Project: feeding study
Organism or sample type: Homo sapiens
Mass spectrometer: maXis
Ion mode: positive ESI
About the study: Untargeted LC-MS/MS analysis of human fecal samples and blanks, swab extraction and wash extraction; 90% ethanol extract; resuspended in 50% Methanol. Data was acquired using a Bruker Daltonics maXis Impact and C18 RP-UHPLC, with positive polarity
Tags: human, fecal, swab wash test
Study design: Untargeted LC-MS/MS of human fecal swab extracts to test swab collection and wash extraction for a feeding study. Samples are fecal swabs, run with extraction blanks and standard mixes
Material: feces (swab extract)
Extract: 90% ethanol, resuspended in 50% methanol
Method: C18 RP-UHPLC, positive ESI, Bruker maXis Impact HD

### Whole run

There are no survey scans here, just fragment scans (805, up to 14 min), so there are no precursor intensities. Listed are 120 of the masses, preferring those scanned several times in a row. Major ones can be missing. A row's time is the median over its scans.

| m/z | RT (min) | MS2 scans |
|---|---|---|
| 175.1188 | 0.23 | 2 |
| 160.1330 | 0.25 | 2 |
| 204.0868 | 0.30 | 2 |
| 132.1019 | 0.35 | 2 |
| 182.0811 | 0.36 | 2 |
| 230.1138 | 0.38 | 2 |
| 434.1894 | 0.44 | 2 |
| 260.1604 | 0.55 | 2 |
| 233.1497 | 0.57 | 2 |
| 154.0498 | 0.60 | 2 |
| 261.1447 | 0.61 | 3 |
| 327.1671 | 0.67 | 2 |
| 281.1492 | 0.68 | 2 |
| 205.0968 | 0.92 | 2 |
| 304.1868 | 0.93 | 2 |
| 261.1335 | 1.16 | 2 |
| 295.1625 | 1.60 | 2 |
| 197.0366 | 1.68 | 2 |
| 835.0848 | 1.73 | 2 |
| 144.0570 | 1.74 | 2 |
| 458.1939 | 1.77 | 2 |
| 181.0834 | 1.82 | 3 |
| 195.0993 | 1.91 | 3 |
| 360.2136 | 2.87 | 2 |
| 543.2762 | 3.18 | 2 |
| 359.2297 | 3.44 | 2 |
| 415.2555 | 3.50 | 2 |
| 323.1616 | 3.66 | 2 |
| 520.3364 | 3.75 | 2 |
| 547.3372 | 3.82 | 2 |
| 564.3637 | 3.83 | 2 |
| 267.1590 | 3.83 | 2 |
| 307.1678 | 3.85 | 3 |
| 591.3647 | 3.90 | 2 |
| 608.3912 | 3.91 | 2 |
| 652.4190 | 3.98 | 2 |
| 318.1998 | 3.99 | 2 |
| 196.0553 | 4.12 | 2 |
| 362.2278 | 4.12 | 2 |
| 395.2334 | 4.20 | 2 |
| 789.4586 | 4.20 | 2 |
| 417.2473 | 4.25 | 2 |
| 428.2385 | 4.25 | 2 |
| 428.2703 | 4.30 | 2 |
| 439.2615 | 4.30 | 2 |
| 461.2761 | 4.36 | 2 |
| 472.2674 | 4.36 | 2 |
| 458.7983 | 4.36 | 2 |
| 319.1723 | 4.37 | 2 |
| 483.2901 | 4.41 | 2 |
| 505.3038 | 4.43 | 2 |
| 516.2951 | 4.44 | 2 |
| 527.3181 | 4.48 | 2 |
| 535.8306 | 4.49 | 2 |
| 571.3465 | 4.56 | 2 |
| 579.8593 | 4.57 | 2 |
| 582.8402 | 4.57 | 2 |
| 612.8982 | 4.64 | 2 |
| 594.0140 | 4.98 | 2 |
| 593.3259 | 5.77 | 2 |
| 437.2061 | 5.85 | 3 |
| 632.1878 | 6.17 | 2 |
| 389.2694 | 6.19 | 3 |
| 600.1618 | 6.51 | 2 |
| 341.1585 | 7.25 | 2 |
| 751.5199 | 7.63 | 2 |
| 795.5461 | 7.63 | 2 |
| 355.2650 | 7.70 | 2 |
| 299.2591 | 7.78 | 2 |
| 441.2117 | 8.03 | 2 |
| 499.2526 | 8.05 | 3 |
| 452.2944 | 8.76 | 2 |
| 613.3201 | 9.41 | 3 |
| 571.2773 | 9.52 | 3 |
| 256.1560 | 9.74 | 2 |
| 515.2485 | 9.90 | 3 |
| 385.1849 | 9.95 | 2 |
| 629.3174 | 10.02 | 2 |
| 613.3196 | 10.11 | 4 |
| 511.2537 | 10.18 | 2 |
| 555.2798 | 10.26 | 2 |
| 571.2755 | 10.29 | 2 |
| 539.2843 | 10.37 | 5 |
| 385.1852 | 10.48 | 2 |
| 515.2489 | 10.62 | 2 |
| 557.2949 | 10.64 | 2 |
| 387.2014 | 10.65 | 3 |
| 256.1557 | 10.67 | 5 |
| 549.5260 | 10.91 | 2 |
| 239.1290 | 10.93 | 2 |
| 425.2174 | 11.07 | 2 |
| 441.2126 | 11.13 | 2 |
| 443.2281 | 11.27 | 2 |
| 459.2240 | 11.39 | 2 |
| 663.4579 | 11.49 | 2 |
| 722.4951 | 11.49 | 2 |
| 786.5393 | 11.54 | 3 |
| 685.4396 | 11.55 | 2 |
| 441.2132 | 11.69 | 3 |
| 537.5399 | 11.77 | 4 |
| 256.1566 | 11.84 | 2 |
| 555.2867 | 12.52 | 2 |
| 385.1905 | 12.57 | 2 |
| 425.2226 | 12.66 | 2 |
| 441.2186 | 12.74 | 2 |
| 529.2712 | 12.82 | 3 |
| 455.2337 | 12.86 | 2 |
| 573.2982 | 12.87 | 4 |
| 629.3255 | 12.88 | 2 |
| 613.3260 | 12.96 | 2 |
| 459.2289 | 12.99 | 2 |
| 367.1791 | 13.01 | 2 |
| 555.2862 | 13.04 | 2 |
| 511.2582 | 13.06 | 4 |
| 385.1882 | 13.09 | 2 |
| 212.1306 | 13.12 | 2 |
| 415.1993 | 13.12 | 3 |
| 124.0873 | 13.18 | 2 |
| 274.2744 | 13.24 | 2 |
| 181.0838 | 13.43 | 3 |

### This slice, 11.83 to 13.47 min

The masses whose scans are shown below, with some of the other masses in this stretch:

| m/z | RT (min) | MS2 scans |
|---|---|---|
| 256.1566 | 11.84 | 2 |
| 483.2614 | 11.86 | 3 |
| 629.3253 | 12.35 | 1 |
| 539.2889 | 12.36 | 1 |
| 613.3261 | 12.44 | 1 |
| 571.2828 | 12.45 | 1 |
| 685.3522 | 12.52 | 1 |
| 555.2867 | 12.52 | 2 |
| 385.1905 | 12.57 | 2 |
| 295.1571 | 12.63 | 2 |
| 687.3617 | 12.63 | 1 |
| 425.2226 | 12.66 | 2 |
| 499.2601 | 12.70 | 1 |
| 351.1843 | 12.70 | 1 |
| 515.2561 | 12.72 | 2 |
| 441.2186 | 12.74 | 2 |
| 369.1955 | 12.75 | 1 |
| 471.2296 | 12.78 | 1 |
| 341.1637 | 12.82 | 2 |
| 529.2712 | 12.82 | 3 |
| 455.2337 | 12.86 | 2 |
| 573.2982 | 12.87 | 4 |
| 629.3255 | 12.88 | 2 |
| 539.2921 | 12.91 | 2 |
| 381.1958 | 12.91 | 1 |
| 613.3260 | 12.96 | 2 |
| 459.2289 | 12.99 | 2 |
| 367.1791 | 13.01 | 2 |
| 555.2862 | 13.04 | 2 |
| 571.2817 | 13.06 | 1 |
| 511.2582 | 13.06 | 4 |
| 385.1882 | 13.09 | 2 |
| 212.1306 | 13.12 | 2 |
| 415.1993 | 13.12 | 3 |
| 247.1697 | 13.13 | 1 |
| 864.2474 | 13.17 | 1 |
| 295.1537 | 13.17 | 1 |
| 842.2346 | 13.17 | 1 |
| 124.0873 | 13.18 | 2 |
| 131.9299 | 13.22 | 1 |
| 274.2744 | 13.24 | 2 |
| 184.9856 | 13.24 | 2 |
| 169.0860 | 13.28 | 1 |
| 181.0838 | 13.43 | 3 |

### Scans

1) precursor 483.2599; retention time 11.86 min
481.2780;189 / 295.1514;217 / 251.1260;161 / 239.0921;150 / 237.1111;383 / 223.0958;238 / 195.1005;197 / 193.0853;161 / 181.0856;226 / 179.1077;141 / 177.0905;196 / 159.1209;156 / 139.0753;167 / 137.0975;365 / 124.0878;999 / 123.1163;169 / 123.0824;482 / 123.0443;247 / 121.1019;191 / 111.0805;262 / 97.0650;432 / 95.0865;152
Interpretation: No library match. Formula: undetermined. By mass alone: 137.0975 C9H13O+, 121.1019 C9H13+, 95.0865 C7H11+.

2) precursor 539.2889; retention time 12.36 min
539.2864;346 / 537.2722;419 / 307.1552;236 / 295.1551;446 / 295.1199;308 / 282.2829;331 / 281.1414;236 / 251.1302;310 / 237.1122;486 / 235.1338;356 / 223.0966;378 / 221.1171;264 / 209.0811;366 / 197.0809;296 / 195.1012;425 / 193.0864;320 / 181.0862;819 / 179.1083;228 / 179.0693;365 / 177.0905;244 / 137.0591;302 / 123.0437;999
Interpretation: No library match. Candidate ion formulas, none certain: C28H43O10+, score 0.11.

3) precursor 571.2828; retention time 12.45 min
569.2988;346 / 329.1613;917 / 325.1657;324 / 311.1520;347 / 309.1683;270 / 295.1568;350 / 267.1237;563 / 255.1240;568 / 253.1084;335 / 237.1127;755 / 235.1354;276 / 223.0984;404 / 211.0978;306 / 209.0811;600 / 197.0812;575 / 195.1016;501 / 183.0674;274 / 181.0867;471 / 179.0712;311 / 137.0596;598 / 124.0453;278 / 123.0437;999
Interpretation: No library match. Candidate ion formulas, none certain: C32H44O7P+, score 0.11.

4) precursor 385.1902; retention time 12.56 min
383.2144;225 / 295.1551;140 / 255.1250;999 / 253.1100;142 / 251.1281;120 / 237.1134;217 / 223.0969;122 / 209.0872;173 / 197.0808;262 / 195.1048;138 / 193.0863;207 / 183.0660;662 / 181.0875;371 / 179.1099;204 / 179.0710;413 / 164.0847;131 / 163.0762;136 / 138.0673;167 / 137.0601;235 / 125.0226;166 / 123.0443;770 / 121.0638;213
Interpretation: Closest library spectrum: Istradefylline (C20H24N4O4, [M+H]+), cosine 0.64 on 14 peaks; too weak to name it. Formula: undetermined.

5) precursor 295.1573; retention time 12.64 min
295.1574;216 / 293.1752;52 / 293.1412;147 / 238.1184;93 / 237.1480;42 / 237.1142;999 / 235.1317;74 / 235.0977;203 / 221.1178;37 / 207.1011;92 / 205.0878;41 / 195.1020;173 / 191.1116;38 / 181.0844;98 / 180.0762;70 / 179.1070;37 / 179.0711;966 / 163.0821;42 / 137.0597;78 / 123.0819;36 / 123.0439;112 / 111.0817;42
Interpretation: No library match. Candidate ion formulas, none certain: C16H23O5+, score 0.22.

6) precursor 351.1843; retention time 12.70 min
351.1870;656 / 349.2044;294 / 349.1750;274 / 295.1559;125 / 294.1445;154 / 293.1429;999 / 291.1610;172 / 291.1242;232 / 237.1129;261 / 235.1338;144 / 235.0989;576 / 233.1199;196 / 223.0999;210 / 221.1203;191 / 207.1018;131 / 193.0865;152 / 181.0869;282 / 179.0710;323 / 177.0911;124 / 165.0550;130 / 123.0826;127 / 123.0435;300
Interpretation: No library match. Formula: undetermined. Mass differences fit C2H4O2 to 291.1610.

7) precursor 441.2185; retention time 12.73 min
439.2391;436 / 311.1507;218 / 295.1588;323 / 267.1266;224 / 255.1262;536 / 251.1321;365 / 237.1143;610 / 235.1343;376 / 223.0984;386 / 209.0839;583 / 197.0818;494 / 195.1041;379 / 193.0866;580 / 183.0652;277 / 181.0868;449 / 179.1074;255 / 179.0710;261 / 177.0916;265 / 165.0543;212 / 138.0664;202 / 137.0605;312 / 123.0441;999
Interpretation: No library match. Candidate ion formulas, none certain: C28H29N2O3+, score 0.10. Mass differences fit C6H10O4 to 295.1588.

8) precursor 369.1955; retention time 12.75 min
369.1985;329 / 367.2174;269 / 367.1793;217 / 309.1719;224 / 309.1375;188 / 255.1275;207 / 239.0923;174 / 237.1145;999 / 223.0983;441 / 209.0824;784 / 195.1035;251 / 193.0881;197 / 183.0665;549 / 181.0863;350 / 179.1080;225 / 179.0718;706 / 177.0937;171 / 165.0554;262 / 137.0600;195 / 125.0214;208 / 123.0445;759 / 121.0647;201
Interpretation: Best ion formula, uncertain: C19H29O7+. The call may need more than this one scan. (p = 0.56).
Peak assignments:
  309.1719 C17H25O5+
  239.0923 C12H15O5+
  237.1145 C13H17O4+
  223.0983 C12H15O4+
  209.0824 C11H13O4+
  195.1035 C11H15O3+
  183.0665 C9H11O4+
  181.0863 C10H13O3+
  179.1080 C11H15O2+
  179.0718 C10H11O3+
  165.0554 C9H9O3+
  137.0600 C8H9O2+
  123.0445 C7H7O2+
  121.0647 C8H9O+

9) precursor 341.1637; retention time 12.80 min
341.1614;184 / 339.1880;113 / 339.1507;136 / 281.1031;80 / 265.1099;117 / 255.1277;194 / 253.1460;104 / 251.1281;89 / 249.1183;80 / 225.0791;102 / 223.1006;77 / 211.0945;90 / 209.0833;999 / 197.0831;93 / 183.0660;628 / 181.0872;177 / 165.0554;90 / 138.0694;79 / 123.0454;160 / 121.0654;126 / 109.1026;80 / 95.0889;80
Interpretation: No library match. Candidate ion formulas, none certain: C16H26N2O4P+, score 0.65; C14H29O7S+, score 0.28. Top candidate: [M+H]+ of C16H25N2O4P. If C16H26N2O4P+: fragments: 281.1031 C13H18N2O3P+, 121.0654 C8H9O+, 109.1026 C8H13+.

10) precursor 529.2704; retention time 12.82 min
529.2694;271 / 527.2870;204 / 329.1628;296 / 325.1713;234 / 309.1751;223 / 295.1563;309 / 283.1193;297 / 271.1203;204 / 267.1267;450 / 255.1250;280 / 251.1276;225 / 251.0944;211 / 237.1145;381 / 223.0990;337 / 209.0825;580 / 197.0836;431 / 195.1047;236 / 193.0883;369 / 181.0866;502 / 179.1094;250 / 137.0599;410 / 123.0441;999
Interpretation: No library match. Candidate ion formulas, none certain: C23H45O11S+, score 0.19.

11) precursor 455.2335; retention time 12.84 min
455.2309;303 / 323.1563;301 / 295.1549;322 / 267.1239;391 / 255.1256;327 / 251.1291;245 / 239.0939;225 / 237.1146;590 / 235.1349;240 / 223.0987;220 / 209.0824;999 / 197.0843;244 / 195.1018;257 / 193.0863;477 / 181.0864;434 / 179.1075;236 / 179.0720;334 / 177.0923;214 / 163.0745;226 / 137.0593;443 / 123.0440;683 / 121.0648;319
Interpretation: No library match. Candidate ion formulas, none certain: C29H31N2O3+, score 0.12.

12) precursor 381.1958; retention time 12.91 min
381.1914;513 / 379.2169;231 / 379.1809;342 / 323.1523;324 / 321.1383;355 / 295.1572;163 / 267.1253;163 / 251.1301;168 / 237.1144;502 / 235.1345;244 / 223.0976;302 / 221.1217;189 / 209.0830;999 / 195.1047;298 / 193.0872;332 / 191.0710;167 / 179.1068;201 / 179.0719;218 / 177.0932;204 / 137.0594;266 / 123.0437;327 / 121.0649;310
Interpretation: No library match. Candidate ion formulas, none certain: C18H29N4O3S+, score 0.17.

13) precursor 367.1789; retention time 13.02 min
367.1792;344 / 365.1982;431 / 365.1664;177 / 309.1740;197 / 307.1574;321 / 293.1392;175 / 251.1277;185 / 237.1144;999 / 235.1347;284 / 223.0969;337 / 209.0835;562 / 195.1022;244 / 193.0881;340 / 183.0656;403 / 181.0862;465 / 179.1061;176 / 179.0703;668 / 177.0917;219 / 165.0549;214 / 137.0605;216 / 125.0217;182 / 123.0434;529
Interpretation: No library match. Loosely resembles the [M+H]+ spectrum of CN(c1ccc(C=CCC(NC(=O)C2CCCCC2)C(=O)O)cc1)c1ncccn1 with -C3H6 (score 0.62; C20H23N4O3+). Candidate ion formulas, none certain: C16H31O7S+, score 0.22. Mass differences fit C2H4O2 to 307.1574, C5H8O4 to 235.1347.

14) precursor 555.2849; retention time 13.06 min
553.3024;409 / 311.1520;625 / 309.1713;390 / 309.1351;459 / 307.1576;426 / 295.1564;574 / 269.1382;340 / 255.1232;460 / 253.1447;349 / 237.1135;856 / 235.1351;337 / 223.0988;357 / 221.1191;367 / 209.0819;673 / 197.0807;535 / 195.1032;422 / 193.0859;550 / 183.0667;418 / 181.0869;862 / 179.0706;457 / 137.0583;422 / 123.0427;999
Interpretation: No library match. Candidate ion formulas, none certain: C25H47O11S+, score 0.10.

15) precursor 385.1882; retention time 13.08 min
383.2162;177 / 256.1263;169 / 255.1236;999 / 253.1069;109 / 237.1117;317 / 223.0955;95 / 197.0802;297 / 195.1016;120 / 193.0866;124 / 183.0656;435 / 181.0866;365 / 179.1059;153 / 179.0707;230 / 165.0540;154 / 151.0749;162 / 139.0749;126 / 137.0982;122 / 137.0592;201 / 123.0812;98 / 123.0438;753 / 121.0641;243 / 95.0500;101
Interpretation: Best ion formula, uncertain: C17H30NaO8+. (p = 0.60).
Peak assignments:
  255.1236 C13H19O5+
  253.1069 C11H18NaO5+
  237.1117 C11H18NaO4+
  223.0955 C10H16NaO4+
  195.1016 C11H15O3+
  193.0866 C11H13O3+
  183.0656 C9H11O4+
  181.0866 C10H13O3+
  179.0707 C10H11O3+
  165.0540 C9H9O3+
  151.0749 C9H11O2+
  139.0749 C8H11O2+
  137.0592 C8H9O2+
  123.0812 C8H11O+
  123.0438 C7H7O2+
  121.0641 C8H9O+
  95.0500 C6H7O+

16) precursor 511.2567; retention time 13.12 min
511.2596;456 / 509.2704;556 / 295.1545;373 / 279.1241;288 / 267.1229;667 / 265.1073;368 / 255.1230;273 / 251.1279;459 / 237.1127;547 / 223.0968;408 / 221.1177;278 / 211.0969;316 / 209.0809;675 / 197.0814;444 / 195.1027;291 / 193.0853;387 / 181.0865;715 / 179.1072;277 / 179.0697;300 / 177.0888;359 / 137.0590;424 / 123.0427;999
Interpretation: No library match. Candidate ion formulas, none certain: C26H39O10+, score 0.16.

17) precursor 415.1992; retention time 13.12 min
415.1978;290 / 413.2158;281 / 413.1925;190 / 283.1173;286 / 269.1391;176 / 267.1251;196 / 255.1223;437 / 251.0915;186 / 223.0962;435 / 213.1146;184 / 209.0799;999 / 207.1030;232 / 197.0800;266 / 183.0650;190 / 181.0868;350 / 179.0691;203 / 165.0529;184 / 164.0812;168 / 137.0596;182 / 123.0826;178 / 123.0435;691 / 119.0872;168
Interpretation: Best ion formula, uncertain: C18H32NaO9+. This ion alone may not settle the call. (p = 0.84).
Peak assignments:
  283.1173 C12H20NaO6+
  269.1391 C14H21O5+
  251.0915 C11H16NaO5+
  207.1030 C12H15O3+
  183.0650 C9H11O4+
  181.0868 C10H13O3+
  165.0529 C7H10NaO3+
  137.0596 C8H9O2+
  123.0435 C7H7O2+
  119.0872 C9H11+

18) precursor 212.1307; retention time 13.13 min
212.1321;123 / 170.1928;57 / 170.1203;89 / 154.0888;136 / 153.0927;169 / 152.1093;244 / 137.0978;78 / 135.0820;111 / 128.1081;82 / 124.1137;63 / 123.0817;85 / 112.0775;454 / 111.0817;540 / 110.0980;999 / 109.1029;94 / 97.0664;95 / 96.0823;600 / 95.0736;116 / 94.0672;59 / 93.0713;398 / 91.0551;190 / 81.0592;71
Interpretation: Best ion formula, uncertain: C11H18NO3+. A better scan would help confirm this. (p = 0.89).
Peak assignments:
  135.0820 C9H11O+
  128.1081 C7H14NO+
  124.1137 C8H14N+
  123.0817 C8H11O+
  111.0817 C7H11O+
  110.0980 C7H12N+
  97.0664 C6H9O+
  96.0823 C6H10N+
  93.0713 C7H9+
  91.0551 C7H7+

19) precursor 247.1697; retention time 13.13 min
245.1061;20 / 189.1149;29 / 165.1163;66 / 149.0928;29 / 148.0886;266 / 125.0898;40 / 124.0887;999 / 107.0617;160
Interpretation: Best ion formula, uncertain: C12H19N6+. A better scan would help confirm this. Some main peaks are unassigned, so the spectrum may be mixed.

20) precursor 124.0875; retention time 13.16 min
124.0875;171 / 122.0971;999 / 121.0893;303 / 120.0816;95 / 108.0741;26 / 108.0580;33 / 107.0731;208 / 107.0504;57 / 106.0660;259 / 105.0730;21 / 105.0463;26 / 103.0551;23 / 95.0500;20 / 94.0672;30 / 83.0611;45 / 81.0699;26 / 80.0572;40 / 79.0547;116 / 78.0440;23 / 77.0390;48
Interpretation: Best ion formula, uncertain: C6H10N3+. A better scan would help confirm this. Some main peaks are unassigned, so the spectrum may be mixed.

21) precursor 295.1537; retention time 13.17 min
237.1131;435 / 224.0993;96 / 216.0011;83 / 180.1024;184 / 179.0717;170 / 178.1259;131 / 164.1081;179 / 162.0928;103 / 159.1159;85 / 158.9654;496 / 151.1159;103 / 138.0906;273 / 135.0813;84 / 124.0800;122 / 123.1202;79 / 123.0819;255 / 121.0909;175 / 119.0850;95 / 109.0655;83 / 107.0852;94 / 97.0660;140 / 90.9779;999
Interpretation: Best ion formula, uncertain: C14H24NaO5+. A better scan would help confirm this. Some main peaks are unassigned, so the spectrum may be mixed.

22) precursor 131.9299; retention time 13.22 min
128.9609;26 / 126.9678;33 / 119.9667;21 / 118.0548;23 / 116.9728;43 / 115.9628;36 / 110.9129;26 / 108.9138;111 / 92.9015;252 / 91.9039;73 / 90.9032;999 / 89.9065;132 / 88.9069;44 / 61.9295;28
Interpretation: Likely inorganic or metal-containing ion. (p = 0.80)

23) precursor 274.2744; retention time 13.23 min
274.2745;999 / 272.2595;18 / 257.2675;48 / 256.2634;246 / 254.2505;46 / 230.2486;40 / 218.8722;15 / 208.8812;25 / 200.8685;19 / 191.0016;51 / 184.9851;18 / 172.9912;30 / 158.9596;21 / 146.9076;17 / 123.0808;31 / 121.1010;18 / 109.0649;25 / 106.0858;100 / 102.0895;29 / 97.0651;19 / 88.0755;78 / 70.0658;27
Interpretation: Composition C16H36NO2+; not identified further. (p = 0.98).
Peak assignments:
  274.2745 precursor
  256.2634 C16H34NO+
  230.2486 C14H32NO+
  121.1010 C9H13+
  106.0858 C4H12NO2+
  97.0651 C6H9O+
  88.0755 C4H10NO+
  70.0658 C4H8N+

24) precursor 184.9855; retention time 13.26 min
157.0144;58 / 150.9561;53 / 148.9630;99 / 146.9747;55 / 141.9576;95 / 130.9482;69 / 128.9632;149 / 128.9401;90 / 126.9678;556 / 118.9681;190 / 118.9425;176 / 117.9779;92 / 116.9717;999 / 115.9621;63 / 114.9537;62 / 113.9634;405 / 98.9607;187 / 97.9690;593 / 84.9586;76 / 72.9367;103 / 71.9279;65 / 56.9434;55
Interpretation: Likely inorganic or metal-containing ion. (p = 0.80)

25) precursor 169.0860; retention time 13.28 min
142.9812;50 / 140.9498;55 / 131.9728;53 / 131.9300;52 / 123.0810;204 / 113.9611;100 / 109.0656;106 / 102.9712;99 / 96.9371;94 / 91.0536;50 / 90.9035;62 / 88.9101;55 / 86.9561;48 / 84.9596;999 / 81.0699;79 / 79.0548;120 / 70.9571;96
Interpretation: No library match. Formula: undetermined. Mass differences fit CH2O2 to 123.0810, C2H4O2 to 109.0656. By mass alone: 81.0699 C6H9+, 79.0548 C6H7+.

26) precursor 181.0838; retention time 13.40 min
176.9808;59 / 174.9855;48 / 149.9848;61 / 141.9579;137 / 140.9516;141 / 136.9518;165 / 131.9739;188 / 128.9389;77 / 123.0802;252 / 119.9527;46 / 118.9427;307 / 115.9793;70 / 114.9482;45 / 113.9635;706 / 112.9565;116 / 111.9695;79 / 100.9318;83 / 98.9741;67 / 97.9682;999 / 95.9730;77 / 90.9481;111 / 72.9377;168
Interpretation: Likely inorganic or metal-containing ion. (p = 0.80)

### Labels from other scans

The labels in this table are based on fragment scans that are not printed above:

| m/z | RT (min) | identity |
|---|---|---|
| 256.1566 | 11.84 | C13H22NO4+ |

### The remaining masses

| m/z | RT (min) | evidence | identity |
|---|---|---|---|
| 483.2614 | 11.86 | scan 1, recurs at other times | unlabelled (perhaps background, or a peak's tail) |
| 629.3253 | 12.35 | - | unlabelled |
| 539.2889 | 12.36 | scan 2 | unlabelled |
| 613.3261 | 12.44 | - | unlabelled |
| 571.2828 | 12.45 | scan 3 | unlabelled |
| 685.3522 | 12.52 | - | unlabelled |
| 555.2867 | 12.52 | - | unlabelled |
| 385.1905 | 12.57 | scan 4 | unlabelled |
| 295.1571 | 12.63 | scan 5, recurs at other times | unlabelled (perhaps background, or a peak's tail) |
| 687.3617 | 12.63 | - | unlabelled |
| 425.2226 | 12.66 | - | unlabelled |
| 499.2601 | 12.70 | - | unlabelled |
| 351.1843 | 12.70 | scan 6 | unlabelled |
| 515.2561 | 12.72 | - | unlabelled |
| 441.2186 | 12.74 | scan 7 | unlabelled |
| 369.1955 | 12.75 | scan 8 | tentatively C19H29O7+ |
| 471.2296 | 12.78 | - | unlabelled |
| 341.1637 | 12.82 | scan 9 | unlabelled |
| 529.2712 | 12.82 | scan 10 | unlabelled |
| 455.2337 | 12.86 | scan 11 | unlabelled |
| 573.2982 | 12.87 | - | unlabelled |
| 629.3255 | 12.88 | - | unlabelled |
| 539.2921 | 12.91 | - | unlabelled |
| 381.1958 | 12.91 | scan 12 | unlabelled |
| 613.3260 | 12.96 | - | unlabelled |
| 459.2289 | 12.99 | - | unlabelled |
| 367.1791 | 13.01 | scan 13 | unlabelled |
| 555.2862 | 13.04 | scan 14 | unlabelled |
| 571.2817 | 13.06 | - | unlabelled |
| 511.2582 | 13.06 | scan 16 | unlabelled |
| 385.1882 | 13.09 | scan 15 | tentatively C17H30NaO8+ |
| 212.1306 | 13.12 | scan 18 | tentatively C11H18NO3+ |
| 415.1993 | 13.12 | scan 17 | tentatively C18H32NaO9+ |
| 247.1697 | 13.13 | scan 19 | tentatively C12H19N6+ (the spectrum may be mixed) |
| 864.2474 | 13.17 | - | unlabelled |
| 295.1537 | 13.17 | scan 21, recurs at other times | tentatively C14H24NaO5+ (the spectrum may be mixed) (perhaps background, or a peak's tail) |
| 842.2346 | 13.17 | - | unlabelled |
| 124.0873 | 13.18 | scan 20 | tentatively C6H10N3+ (the spectrum may be mixed) |
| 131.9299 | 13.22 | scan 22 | probably an inorganic or metal-containing ion |
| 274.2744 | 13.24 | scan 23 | C16H36NO2+ |
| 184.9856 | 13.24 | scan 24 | probably an inorganic or metal-containing ion |
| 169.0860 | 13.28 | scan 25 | unlabelled |
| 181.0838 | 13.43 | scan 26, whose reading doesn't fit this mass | unlabelled |